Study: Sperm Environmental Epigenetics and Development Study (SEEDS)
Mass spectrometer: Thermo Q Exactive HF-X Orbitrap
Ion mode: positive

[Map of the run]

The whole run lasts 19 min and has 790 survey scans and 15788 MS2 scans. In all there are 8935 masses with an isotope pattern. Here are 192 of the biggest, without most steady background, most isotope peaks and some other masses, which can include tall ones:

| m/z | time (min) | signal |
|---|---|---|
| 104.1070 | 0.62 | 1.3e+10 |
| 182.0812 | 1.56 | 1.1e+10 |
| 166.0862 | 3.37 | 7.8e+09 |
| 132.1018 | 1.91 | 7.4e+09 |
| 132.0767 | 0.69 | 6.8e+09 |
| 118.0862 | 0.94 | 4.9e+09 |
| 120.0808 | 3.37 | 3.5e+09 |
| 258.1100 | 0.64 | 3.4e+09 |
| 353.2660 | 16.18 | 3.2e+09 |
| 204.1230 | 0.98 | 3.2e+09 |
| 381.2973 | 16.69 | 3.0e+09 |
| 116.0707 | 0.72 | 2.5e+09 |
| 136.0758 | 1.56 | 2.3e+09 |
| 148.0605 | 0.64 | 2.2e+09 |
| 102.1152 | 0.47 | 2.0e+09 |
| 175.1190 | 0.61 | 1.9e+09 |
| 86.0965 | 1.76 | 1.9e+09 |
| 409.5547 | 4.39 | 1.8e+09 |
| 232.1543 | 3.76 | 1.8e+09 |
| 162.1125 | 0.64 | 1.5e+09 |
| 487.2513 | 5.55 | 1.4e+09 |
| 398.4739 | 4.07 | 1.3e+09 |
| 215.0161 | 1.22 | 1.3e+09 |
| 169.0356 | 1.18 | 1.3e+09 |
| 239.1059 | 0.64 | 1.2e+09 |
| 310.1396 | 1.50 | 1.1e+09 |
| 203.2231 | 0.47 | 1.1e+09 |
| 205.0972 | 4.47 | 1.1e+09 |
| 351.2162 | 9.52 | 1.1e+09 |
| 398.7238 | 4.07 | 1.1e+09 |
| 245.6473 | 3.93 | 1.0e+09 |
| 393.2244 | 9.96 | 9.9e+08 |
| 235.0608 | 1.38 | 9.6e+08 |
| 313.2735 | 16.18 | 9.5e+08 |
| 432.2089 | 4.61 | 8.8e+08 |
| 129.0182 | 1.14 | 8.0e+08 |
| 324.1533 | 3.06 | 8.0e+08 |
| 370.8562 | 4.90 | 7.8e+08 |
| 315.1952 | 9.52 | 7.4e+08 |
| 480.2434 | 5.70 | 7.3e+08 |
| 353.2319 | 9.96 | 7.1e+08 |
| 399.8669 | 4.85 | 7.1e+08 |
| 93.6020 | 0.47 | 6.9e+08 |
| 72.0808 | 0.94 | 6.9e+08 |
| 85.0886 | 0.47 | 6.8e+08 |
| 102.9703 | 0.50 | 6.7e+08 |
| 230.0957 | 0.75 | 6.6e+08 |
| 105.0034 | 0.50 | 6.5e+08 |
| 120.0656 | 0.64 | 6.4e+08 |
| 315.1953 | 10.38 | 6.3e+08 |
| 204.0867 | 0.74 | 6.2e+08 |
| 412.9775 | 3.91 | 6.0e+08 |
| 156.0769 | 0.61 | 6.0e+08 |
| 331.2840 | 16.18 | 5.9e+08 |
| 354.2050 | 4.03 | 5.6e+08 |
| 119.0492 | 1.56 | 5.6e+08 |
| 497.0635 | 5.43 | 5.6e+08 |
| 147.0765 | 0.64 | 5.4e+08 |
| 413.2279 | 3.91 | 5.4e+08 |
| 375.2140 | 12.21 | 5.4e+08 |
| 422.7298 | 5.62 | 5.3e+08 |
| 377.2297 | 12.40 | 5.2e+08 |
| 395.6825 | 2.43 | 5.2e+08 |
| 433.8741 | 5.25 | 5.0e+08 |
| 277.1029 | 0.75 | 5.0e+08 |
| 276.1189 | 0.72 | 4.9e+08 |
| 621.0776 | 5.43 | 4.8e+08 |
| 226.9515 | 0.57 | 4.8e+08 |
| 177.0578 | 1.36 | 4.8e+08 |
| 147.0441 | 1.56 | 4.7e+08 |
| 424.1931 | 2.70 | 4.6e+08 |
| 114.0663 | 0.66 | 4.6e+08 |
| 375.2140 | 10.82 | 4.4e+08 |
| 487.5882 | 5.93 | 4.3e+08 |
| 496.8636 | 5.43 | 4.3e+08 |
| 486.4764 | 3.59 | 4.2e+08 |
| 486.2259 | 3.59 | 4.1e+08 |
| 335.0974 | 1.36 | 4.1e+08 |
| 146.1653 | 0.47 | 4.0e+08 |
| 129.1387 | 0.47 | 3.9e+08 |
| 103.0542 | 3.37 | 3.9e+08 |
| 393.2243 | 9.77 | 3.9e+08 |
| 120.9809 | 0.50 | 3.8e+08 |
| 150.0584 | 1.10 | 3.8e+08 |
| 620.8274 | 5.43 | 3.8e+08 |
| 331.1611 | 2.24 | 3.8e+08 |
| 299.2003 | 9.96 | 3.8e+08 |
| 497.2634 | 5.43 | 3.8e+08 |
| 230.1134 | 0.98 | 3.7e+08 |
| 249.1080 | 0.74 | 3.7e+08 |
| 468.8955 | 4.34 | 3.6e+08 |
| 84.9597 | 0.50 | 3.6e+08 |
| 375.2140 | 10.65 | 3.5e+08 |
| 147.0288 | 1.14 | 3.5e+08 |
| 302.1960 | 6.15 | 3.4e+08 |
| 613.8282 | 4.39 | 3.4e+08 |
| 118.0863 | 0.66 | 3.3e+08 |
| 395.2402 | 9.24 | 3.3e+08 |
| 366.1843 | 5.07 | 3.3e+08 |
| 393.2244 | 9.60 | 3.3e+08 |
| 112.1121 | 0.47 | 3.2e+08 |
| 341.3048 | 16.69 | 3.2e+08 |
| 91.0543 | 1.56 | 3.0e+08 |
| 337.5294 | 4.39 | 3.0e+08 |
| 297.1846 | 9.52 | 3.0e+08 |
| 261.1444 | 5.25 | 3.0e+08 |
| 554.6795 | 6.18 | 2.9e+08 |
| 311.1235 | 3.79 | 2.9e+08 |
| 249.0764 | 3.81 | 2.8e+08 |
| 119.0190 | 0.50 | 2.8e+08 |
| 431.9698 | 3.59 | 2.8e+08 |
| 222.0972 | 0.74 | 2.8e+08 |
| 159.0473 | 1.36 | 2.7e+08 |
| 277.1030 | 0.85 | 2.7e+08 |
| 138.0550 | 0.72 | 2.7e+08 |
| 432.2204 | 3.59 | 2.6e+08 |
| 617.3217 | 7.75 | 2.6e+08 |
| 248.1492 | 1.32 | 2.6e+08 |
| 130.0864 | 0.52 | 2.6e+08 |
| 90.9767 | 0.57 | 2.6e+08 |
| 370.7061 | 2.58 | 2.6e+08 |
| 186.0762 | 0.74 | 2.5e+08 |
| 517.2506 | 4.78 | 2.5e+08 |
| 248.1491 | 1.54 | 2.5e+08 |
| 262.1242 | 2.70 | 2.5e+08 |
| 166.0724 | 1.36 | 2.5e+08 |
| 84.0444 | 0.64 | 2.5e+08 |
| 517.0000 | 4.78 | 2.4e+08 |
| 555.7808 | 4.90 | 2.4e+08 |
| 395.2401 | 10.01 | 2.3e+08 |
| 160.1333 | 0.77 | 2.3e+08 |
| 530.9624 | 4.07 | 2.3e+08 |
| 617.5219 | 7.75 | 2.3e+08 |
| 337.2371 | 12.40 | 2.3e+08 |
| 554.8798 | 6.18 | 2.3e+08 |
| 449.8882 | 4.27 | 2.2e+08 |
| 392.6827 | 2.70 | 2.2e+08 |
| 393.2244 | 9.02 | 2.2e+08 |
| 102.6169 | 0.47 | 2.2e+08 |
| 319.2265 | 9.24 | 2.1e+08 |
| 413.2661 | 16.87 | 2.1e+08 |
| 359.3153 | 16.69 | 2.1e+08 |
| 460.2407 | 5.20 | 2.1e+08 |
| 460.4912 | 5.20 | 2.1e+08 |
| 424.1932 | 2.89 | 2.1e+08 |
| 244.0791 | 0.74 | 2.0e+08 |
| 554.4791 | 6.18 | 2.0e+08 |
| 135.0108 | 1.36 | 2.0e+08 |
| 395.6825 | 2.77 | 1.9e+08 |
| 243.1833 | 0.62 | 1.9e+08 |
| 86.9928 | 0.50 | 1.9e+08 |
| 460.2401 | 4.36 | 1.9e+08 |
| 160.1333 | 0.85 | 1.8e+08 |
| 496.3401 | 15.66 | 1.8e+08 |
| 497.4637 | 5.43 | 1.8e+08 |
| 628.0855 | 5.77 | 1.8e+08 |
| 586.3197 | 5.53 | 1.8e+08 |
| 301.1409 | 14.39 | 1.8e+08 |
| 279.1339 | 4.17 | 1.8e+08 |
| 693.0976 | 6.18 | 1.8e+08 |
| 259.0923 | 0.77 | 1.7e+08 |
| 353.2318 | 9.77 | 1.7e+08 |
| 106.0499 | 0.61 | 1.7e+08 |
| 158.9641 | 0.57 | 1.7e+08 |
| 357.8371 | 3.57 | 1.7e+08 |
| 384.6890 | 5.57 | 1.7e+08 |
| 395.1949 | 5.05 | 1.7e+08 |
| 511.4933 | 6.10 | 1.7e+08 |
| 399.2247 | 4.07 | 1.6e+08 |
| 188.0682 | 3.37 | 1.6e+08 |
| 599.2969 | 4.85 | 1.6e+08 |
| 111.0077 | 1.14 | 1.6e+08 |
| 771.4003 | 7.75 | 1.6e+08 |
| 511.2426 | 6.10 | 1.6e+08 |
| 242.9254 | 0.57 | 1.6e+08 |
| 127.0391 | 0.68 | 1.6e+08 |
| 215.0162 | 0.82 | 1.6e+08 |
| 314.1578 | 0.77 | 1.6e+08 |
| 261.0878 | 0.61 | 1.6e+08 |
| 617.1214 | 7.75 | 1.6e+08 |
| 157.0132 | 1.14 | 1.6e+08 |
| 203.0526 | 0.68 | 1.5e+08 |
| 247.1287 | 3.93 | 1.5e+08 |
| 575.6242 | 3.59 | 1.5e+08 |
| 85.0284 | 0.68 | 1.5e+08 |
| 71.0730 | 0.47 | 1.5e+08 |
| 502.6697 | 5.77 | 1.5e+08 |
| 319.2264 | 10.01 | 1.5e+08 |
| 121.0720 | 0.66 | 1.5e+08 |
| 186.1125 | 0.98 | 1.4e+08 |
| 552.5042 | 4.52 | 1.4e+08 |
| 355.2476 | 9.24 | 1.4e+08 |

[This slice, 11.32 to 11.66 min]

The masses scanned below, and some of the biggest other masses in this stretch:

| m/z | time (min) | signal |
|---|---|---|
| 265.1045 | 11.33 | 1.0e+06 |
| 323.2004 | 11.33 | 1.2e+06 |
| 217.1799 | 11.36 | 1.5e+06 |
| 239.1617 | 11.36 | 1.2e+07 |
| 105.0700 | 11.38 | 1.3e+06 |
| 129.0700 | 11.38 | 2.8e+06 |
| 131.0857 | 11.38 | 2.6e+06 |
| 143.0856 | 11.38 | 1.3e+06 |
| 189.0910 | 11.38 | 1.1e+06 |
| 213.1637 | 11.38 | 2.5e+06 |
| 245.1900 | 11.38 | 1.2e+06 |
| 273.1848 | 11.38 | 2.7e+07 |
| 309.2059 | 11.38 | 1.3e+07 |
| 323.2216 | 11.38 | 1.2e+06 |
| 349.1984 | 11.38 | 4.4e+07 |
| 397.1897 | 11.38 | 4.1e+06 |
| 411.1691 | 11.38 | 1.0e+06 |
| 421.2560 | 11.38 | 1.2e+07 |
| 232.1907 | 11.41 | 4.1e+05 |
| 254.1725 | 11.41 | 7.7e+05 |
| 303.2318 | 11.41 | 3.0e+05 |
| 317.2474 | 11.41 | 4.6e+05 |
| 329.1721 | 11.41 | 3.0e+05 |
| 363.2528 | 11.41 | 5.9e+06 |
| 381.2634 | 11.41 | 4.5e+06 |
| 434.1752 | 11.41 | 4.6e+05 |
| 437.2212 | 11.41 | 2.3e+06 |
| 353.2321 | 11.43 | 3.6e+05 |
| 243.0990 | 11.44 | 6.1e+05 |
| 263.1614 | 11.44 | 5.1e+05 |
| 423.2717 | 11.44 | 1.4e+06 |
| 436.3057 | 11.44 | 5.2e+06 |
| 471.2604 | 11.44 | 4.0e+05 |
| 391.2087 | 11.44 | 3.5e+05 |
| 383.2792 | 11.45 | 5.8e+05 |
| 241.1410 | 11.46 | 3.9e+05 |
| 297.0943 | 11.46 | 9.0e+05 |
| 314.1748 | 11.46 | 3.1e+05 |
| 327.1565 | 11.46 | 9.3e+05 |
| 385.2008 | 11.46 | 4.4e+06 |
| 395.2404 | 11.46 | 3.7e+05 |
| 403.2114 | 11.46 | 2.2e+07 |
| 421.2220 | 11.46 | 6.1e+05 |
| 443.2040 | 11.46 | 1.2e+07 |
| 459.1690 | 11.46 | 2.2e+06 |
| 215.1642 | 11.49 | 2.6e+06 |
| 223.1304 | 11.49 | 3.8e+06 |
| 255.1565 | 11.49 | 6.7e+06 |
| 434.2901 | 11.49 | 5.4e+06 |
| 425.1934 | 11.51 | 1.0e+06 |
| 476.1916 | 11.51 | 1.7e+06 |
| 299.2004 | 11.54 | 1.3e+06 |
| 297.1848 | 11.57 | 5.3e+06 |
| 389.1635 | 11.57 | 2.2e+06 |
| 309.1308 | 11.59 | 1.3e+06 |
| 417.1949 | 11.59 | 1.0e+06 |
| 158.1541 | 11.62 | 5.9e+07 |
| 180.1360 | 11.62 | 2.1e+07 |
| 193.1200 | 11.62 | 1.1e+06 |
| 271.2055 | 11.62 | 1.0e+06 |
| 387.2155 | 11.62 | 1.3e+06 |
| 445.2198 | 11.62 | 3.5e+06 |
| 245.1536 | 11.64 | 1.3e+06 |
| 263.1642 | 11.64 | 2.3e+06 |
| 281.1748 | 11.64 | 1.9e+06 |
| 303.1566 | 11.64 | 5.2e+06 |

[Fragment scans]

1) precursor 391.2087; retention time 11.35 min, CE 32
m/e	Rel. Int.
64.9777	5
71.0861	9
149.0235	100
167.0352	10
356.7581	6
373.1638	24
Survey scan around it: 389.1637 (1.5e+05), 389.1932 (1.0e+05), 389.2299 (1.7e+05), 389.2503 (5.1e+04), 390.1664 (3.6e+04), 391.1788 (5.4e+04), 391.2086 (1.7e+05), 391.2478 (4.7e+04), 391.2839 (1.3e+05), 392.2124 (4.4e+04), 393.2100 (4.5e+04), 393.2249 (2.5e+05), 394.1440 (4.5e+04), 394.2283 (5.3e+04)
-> Low-mass fragments fit 71.0861 C5H11+. The spectrum may be mixed.

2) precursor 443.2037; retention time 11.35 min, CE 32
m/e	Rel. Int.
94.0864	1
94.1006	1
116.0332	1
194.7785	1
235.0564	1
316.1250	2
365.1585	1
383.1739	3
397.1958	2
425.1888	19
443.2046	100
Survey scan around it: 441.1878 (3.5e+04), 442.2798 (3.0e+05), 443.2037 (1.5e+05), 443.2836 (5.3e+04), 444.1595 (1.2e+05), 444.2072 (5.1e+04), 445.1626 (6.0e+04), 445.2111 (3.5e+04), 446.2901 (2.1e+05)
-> Ion formula C23H32NaO7+; adduct and structure open. A better scan would help confirm this.

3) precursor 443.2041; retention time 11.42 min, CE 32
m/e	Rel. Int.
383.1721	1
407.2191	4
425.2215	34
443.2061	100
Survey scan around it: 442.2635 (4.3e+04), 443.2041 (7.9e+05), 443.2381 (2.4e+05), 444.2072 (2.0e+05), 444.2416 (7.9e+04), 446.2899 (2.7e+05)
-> Tentative composition C23H32NaO7+. A better scan would help confirm this.

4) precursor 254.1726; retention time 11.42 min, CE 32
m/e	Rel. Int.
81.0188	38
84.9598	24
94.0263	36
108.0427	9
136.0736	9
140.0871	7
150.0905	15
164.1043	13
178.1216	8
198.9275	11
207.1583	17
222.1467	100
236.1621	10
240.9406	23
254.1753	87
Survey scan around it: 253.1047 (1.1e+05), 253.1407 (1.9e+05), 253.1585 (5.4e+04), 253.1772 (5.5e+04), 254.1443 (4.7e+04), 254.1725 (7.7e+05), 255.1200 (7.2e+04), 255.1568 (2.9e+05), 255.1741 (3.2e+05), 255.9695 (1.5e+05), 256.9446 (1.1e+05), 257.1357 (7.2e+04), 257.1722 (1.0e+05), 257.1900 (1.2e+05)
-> Losses from the precursor: H2O to 236.1621, CH4O to 222.1467.

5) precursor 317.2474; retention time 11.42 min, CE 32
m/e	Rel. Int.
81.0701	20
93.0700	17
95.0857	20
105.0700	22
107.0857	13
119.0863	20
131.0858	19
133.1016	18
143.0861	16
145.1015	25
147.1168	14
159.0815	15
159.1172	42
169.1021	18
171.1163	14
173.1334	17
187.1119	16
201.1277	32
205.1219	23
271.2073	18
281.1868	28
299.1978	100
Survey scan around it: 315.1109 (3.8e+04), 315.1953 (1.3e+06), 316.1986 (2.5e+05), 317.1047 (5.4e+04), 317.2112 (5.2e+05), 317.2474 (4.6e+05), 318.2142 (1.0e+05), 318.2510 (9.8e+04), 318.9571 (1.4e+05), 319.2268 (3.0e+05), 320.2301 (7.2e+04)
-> Low-mass fragments fit 159.1172 C12H15+, 147.1168 C11H15+, 145.1015 C11H13+, 143.0861 C11H11+, 133.1016 C10H13+, 131.0858 C10H11+, 107.0857 C8H11+, 105.0700 C8H9+, 95.0857 C7H11+, 93.0700 C7H9+, 81.0701 C6H9+. The spectrum may be mixed.

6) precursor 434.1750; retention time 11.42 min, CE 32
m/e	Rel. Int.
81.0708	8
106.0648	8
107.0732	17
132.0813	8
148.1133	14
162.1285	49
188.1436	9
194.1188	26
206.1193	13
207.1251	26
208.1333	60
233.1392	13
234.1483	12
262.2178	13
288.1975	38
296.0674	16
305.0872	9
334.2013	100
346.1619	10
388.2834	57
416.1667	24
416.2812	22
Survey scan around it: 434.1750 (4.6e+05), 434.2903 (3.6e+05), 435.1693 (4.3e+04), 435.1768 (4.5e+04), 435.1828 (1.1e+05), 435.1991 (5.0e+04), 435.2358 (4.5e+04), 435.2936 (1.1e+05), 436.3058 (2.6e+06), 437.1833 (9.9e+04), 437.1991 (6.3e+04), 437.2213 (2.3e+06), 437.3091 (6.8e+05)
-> Low-mass fragments fit 132.0813 C9H10N+, 106.0648 C7H8N+.

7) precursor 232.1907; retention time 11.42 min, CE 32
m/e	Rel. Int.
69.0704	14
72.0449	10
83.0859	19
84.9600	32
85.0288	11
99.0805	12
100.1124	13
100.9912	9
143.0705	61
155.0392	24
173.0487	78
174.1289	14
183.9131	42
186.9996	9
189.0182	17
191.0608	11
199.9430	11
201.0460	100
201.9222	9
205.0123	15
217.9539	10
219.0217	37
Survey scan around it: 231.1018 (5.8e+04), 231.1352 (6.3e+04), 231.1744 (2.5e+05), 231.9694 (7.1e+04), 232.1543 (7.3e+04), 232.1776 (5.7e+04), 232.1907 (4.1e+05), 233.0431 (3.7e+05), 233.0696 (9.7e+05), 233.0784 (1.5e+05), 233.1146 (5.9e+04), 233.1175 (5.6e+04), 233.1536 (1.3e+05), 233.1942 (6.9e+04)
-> Ion formula C12H26NO3+; adduct and structure open. Another ion of the same compound would help confirm this. Some main peaks are unassigned, so the spectrum may be mixed.

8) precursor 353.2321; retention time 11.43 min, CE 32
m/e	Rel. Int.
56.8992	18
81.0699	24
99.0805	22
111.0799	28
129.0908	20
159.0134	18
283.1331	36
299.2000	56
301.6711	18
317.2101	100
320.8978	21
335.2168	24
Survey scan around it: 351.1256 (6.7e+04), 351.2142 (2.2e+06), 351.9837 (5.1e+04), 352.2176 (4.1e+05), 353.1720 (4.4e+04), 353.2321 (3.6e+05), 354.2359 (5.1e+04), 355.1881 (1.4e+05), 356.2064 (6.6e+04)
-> Ion formula C20H33O5+; adduct and structure open.

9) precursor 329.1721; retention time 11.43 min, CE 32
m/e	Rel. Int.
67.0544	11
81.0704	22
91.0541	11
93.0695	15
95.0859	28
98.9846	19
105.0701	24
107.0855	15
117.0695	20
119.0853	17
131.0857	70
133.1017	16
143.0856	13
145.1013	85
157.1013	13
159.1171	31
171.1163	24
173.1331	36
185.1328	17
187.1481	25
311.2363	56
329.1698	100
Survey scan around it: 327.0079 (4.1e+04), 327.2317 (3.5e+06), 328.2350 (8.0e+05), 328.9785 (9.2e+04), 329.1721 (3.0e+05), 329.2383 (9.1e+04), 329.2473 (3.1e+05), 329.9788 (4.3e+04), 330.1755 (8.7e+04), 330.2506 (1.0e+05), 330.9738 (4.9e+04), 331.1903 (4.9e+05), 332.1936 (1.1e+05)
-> Tentative composition C18H26NaO4+. The spectrum may be mixed.
Assigned peaks:
329.1698 = C18H26NaO4+ (precursor)
187.1481 = C14H19+ (loss of C4H7NaO4)
185.1328 = C14H17+ (loss of C4H9NaO4)
173.1331 = C13H17+ (loss of C5H9NaO4)
171.1163 = C13H15+ (loss of C5H11NaO4)
159.1171 = C12H15+ (loss of C6H11NaO4)
157.1013 = C12H13+ (loss of C6H13NaO4)
145.1013 = C11H13+ (loss of C7H13NaO4)
143.0856 = C11H11+ (loss of C7H15NaO4)
133.1017 = C10H13+ (loss of C8H13NaO4)
131.0857 = C10H11+ (loss of C8H15NaO4)
119.0853 = C9H11+
117.0695 = C9H9+
107.0855 = C8H11+
105.0701 = C8H9+
95.0859 = C7H11+
93.0695 = C7H9+
91.0541 = C7H7+
81.0704 = C6H9+
67.0544 = C5H7+

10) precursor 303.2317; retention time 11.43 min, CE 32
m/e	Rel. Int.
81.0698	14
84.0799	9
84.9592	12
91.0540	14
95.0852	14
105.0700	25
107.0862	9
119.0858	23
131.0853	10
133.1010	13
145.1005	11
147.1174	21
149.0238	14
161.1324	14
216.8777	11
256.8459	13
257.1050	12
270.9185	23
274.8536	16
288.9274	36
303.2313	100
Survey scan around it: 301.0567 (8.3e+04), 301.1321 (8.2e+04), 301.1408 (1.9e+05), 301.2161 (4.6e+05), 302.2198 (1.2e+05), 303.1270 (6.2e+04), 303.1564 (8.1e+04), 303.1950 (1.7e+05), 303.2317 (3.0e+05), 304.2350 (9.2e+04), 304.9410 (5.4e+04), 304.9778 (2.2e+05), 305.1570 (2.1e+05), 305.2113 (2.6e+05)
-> Low-mass fragments fit 161.1324 C12H17+, 147.1174 C11H15+, 133.1010 C10H13+, 131.0853 C10H11+, 119.0858 C9H11+, 107.0862 C8H11+, 105.0700 C8H9+, 95.0852 C7H11+, 91.0540 C7H7+, 81.0698 C6H9+. The spectrum may be mixed.

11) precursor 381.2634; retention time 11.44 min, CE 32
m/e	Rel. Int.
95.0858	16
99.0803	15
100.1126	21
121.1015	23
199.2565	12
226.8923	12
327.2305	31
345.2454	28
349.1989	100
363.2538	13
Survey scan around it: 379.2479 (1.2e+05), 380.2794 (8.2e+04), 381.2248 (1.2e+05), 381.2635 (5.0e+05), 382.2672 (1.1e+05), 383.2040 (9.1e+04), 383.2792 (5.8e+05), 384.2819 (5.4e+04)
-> Tentative composition C22H37O5+.

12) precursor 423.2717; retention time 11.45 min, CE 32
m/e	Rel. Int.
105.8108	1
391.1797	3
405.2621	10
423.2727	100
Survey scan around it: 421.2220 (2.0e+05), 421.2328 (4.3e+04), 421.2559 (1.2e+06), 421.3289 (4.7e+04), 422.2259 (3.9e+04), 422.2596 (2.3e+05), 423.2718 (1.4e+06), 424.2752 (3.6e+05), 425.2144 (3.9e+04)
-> Tentative composition C22H40NaO6+. A better scan would help confirm this.
Assigned peaks:
423.2727 = C22H40NaO6+ (precursor)
405.2621 = C22H38NaO5+ (loss of H2O)

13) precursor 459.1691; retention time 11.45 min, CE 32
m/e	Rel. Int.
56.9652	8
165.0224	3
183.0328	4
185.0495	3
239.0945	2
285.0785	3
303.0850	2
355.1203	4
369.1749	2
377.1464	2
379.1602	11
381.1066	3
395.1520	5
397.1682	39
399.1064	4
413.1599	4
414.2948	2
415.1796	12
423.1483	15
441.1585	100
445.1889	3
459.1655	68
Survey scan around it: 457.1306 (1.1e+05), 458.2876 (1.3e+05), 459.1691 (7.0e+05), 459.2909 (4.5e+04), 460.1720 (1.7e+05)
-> Losses from the precursor: H2O to 441.1585, 2 H2O to 423.1483, CO2 to 415.1796.

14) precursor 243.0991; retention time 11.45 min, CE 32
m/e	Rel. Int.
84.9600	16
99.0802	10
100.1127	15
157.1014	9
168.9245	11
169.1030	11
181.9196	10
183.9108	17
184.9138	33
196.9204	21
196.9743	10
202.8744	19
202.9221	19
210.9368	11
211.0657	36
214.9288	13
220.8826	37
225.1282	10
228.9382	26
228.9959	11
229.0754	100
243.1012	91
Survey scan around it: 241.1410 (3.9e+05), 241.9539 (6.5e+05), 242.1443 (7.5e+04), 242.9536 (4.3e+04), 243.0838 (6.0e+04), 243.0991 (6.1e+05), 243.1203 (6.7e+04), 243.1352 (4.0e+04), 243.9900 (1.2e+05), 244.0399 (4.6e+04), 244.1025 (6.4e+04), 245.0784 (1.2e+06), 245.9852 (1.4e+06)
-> Low-mass fragments fit 157.1014 C12H13+, 100.1127 C6H14N+, 99.0802 C6H11O+.

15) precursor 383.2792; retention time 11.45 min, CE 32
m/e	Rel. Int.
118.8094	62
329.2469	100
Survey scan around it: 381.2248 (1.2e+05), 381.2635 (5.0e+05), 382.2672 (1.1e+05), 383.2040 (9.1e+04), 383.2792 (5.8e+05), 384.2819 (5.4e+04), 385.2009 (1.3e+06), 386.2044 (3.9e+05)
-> Ion formula C22H39O5+; adduct and structure open. A better scan would help confirm this.
Assigned peaks:
329.2469 = C22H33O2+ (loss of 3 H2O)

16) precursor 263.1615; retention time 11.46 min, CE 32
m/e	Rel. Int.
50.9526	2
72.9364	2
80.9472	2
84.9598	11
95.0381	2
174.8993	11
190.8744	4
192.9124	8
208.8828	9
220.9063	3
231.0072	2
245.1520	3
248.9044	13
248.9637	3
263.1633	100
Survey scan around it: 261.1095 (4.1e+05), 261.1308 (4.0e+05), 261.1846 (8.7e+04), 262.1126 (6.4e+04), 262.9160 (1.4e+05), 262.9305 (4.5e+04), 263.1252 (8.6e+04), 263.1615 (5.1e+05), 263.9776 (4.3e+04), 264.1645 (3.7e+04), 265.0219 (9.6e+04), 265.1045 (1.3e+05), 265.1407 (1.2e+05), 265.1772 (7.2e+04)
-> Reads as inorganic or metal-containing ion.

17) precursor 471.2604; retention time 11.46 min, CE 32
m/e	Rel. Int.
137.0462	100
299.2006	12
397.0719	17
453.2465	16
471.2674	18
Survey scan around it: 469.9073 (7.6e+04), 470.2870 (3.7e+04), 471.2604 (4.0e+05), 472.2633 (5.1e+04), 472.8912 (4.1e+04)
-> Tentative composition C25H35N4O5+. A better scan would help confirm this.
Assigned peaks:
299.2006 = C20H27O2+ (loss of C5H8N4O3)
137.0462 = C5H5N4O+

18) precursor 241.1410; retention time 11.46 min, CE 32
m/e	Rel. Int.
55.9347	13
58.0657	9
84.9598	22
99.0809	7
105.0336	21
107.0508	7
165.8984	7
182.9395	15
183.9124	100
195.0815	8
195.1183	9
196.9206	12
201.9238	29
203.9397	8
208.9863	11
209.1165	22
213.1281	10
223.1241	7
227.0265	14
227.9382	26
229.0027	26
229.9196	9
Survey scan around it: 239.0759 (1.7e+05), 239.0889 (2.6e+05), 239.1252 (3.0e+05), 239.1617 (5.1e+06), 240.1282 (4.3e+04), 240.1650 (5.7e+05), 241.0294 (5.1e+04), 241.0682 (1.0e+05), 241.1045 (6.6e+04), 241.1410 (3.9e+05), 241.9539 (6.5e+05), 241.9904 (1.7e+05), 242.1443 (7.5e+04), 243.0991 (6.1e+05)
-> Low-mass fragments fit 99.0809 C6H11O+, 58.0657 C3H8N+.

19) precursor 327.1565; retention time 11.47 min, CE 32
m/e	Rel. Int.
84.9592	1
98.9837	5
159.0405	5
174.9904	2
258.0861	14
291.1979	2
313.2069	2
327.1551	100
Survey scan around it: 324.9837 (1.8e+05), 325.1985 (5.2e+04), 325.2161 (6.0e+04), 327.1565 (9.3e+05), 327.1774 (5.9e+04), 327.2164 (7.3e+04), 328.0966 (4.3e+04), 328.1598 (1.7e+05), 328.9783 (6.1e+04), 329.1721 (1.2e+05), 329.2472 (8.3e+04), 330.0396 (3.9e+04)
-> C18H24NaO4+; most likely C18H24O4 as [M+Na]+. No structure assigned. A better scan would help confirm this.
Assigned peaks:
327.1551 = C18H24NaO4+ (precursor)
258.0861 = C13H15NaO4+•

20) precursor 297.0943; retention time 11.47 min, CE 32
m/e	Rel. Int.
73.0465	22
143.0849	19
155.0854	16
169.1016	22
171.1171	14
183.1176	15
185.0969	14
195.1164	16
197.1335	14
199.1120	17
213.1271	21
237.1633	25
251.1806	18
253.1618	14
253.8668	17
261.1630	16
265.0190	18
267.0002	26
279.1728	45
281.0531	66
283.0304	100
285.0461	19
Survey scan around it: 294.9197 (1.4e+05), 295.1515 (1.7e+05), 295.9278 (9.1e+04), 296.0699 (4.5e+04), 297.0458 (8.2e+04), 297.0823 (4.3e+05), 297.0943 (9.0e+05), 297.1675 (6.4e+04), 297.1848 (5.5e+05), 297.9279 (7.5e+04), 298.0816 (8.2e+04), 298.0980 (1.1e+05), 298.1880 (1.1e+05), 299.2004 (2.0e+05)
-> Tentative composition C12H18NaO7+. This spectrum alone may not be enough to confirm it. The spectrum may be mixed.

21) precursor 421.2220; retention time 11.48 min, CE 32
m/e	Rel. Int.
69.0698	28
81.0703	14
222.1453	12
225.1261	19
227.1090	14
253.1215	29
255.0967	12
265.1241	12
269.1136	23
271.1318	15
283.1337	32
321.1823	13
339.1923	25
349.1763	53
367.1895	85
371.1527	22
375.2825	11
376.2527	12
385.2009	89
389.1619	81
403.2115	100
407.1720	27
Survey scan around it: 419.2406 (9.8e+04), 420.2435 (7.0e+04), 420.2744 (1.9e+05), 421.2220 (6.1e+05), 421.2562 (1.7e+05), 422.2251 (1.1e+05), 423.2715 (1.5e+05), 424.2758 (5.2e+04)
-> C23H33O7+; most likely C23H32O7 as [M+H]+. No structure assigned.

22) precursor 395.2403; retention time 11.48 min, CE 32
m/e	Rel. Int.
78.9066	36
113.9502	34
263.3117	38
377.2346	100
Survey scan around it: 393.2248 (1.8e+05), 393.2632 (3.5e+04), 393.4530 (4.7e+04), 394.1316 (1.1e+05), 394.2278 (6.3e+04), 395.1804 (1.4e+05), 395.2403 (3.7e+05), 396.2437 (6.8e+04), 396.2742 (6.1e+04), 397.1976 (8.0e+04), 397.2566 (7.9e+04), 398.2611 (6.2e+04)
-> Tentative composition C20H36NaO6+. A better scan would help confirm this.

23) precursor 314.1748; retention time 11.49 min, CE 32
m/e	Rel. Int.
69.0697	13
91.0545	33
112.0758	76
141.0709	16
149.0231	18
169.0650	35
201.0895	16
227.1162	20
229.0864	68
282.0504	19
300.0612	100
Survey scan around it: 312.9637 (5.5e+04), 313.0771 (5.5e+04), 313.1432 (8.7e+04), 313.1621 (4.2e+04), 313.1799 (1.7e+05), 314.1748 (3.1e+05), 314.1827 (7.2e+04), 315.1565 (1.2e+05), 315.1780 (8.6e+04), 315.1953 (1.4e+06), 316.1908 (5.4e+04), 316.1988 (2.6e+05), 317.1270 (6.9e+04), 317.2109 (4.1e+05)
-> Low-mass fragments fit 112.0758 C6H10NO+, 91.0545 C7H7+, 69.0697 C5H9+.

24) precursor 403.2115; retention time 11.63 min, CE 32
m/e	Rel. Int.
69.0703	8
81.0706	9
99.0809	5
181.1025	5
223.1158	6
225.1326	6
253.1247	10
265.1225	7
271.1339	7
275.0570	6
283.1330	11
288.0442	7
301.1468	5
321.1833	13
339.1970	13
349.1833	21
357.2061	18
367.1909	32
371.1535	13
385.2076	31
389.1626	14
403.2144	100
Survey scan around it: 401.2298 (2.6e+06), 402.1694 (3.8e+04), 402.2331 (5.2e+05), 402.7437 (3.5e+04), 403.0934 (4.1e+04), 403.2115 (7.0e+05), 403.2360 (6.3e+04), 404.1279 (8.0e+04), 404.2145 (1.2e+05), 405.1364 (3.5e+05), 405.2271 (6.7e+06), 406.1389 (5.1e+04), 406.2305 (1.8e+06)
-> Comes out with scan 21, and together they fit one molecule, C23H32O7, as [M+H]+ there and [M+H-H2O]+ here. Without that clue: Losses from the precursor: 2 H2O to 367.1909, CH2O2 to 357.2061. Low-mass fragments fit 99.0809 C6H11O+, 69.0703 C5H9+.

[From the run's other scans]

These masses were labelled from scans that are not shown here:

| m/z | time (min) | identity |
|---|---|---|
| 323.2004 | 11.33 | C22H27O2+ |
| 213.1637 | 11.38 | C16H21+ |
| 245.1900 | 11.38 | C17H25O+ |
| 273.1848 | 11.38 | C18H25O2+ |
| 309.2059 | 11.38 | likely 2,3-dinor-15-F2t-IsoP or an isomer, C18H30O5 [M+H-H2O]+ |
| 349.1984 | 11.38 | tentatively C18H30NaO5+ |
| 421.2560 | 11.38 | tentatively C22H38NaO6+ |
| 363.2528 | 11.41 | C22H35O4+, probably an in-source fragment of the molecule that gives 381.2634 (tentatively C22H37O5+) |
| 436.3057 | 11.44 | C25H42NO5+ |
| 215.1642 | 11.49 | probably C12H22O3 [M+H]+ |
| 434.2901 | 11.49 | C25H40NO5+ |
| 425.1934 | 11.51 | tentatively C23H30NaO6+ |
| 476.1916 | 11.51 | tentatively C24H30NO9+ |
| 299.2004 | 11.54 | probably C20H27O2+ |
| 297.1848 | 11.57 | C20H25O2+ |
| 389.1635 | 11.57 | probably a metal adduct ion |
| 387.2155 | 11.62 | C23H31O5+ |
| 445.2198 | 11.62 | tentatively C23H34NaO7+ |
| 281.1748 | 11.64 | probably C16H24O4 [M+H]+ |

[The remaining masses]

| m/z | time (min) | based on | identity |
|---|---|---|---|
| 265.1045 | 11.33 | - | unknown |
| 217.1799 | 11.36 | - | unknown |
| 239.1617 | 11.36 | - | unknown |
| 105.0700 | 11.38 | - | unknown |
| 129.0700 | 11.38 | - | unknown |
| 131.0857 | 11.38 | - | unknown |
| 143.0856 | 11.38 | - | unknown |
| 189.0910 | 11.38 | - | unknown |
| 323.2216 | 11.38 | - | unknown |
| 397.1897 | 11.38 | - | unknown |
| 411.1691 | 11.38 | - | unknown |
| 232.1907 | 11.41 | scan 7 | probably C12H26NO3+ (the spectrum may be mixed) |
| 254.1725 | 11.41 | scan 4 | unknown |
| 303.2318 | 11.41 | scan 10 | unknown |
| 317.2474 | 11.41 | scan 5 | unknown |
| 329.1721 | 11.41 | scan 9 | tentatively C18H26NaO4+ (the spectrum may be mixed) |
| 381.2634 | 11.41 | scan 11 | tentatively C22H37O5+ |
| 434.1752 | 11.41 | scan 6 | unknown |
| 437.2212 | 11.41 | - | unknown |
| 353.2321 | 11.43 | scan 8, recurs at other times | probably C20H33O5+ (perhaps background, or a peak's tail) |
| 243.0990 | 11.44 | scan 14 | unknown |
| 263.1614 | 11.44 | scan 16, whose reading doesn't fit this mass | unknown |
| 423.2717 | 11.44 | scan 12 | tentatively C22H40NaO6+ |
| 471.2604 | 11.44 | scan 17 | tentatively C25H35N4O5+ |
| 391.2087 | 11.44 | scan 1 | unknown |
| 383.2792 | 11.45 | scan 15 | probably C22H39O5+ |
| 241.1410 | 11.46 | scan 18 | unknown |
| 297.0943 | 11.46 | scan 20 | tentatively C12H18NaO7+ (the spectrum may be mixed) |
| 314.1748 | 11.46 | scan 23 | unknown |
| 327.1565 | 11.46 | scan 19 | probably C18H24O4 [M+Na]+ |
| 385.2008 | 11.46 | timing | probably [M+H-2H2O]+ of the molecule that gives 421.2220 (C23H32O7) |
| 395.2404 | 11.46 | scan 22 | tentatively C20H36NaO6+ |
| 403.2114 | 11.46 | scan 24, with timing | probably [M+H-H2O]+ of the molecule that gives 421.2220 (C23H32O7) |
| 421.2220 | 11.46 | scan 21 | probably C23H32O7 [M+H]+ |
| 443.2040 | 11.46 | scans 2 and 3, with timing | probably [M+Na]+ of the molecule that gives 421.2220 (C23H32O7) |
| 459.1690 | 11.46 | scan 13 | unknown |
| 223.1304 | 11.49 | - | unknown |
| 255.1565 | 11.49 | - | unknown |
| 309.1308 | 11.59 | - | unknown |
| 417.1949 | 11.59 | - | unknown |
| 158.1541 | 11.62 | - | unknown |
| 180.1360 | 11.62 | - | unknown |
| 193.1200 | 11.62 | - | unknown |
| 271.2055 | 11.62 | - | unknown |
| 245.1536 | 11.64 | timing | probably [M+H-2H2O]+ of the molecule that gives 281.1748 (C16H24O4) |
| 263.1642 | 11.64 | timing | probably [M+H-H2O]+ of the molecule that gives 281.1748 (C16H24O4) |
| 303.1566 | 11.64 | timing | probably [M+Na]+ of the molecule that gives 281.1748 (C16H24O4) |

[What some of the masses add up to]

- At 11.46 min, 4 masses probably come from one molecule, C23H32O7: 421.2220 [M+H]+, 443.2040 [M+Na]+, 403.2114 [M+H-H2O]+ and 385.2008 [M+H-2H2O]+.
- At 11.64 min, 4 masses probably come from one molecule, C16H24O4: 281.1748 [M+H]+, 303.1566 [M+Na]+, 263.1642 [M+H-H2O]+ and 245.1536 [M+H-2H2O]+.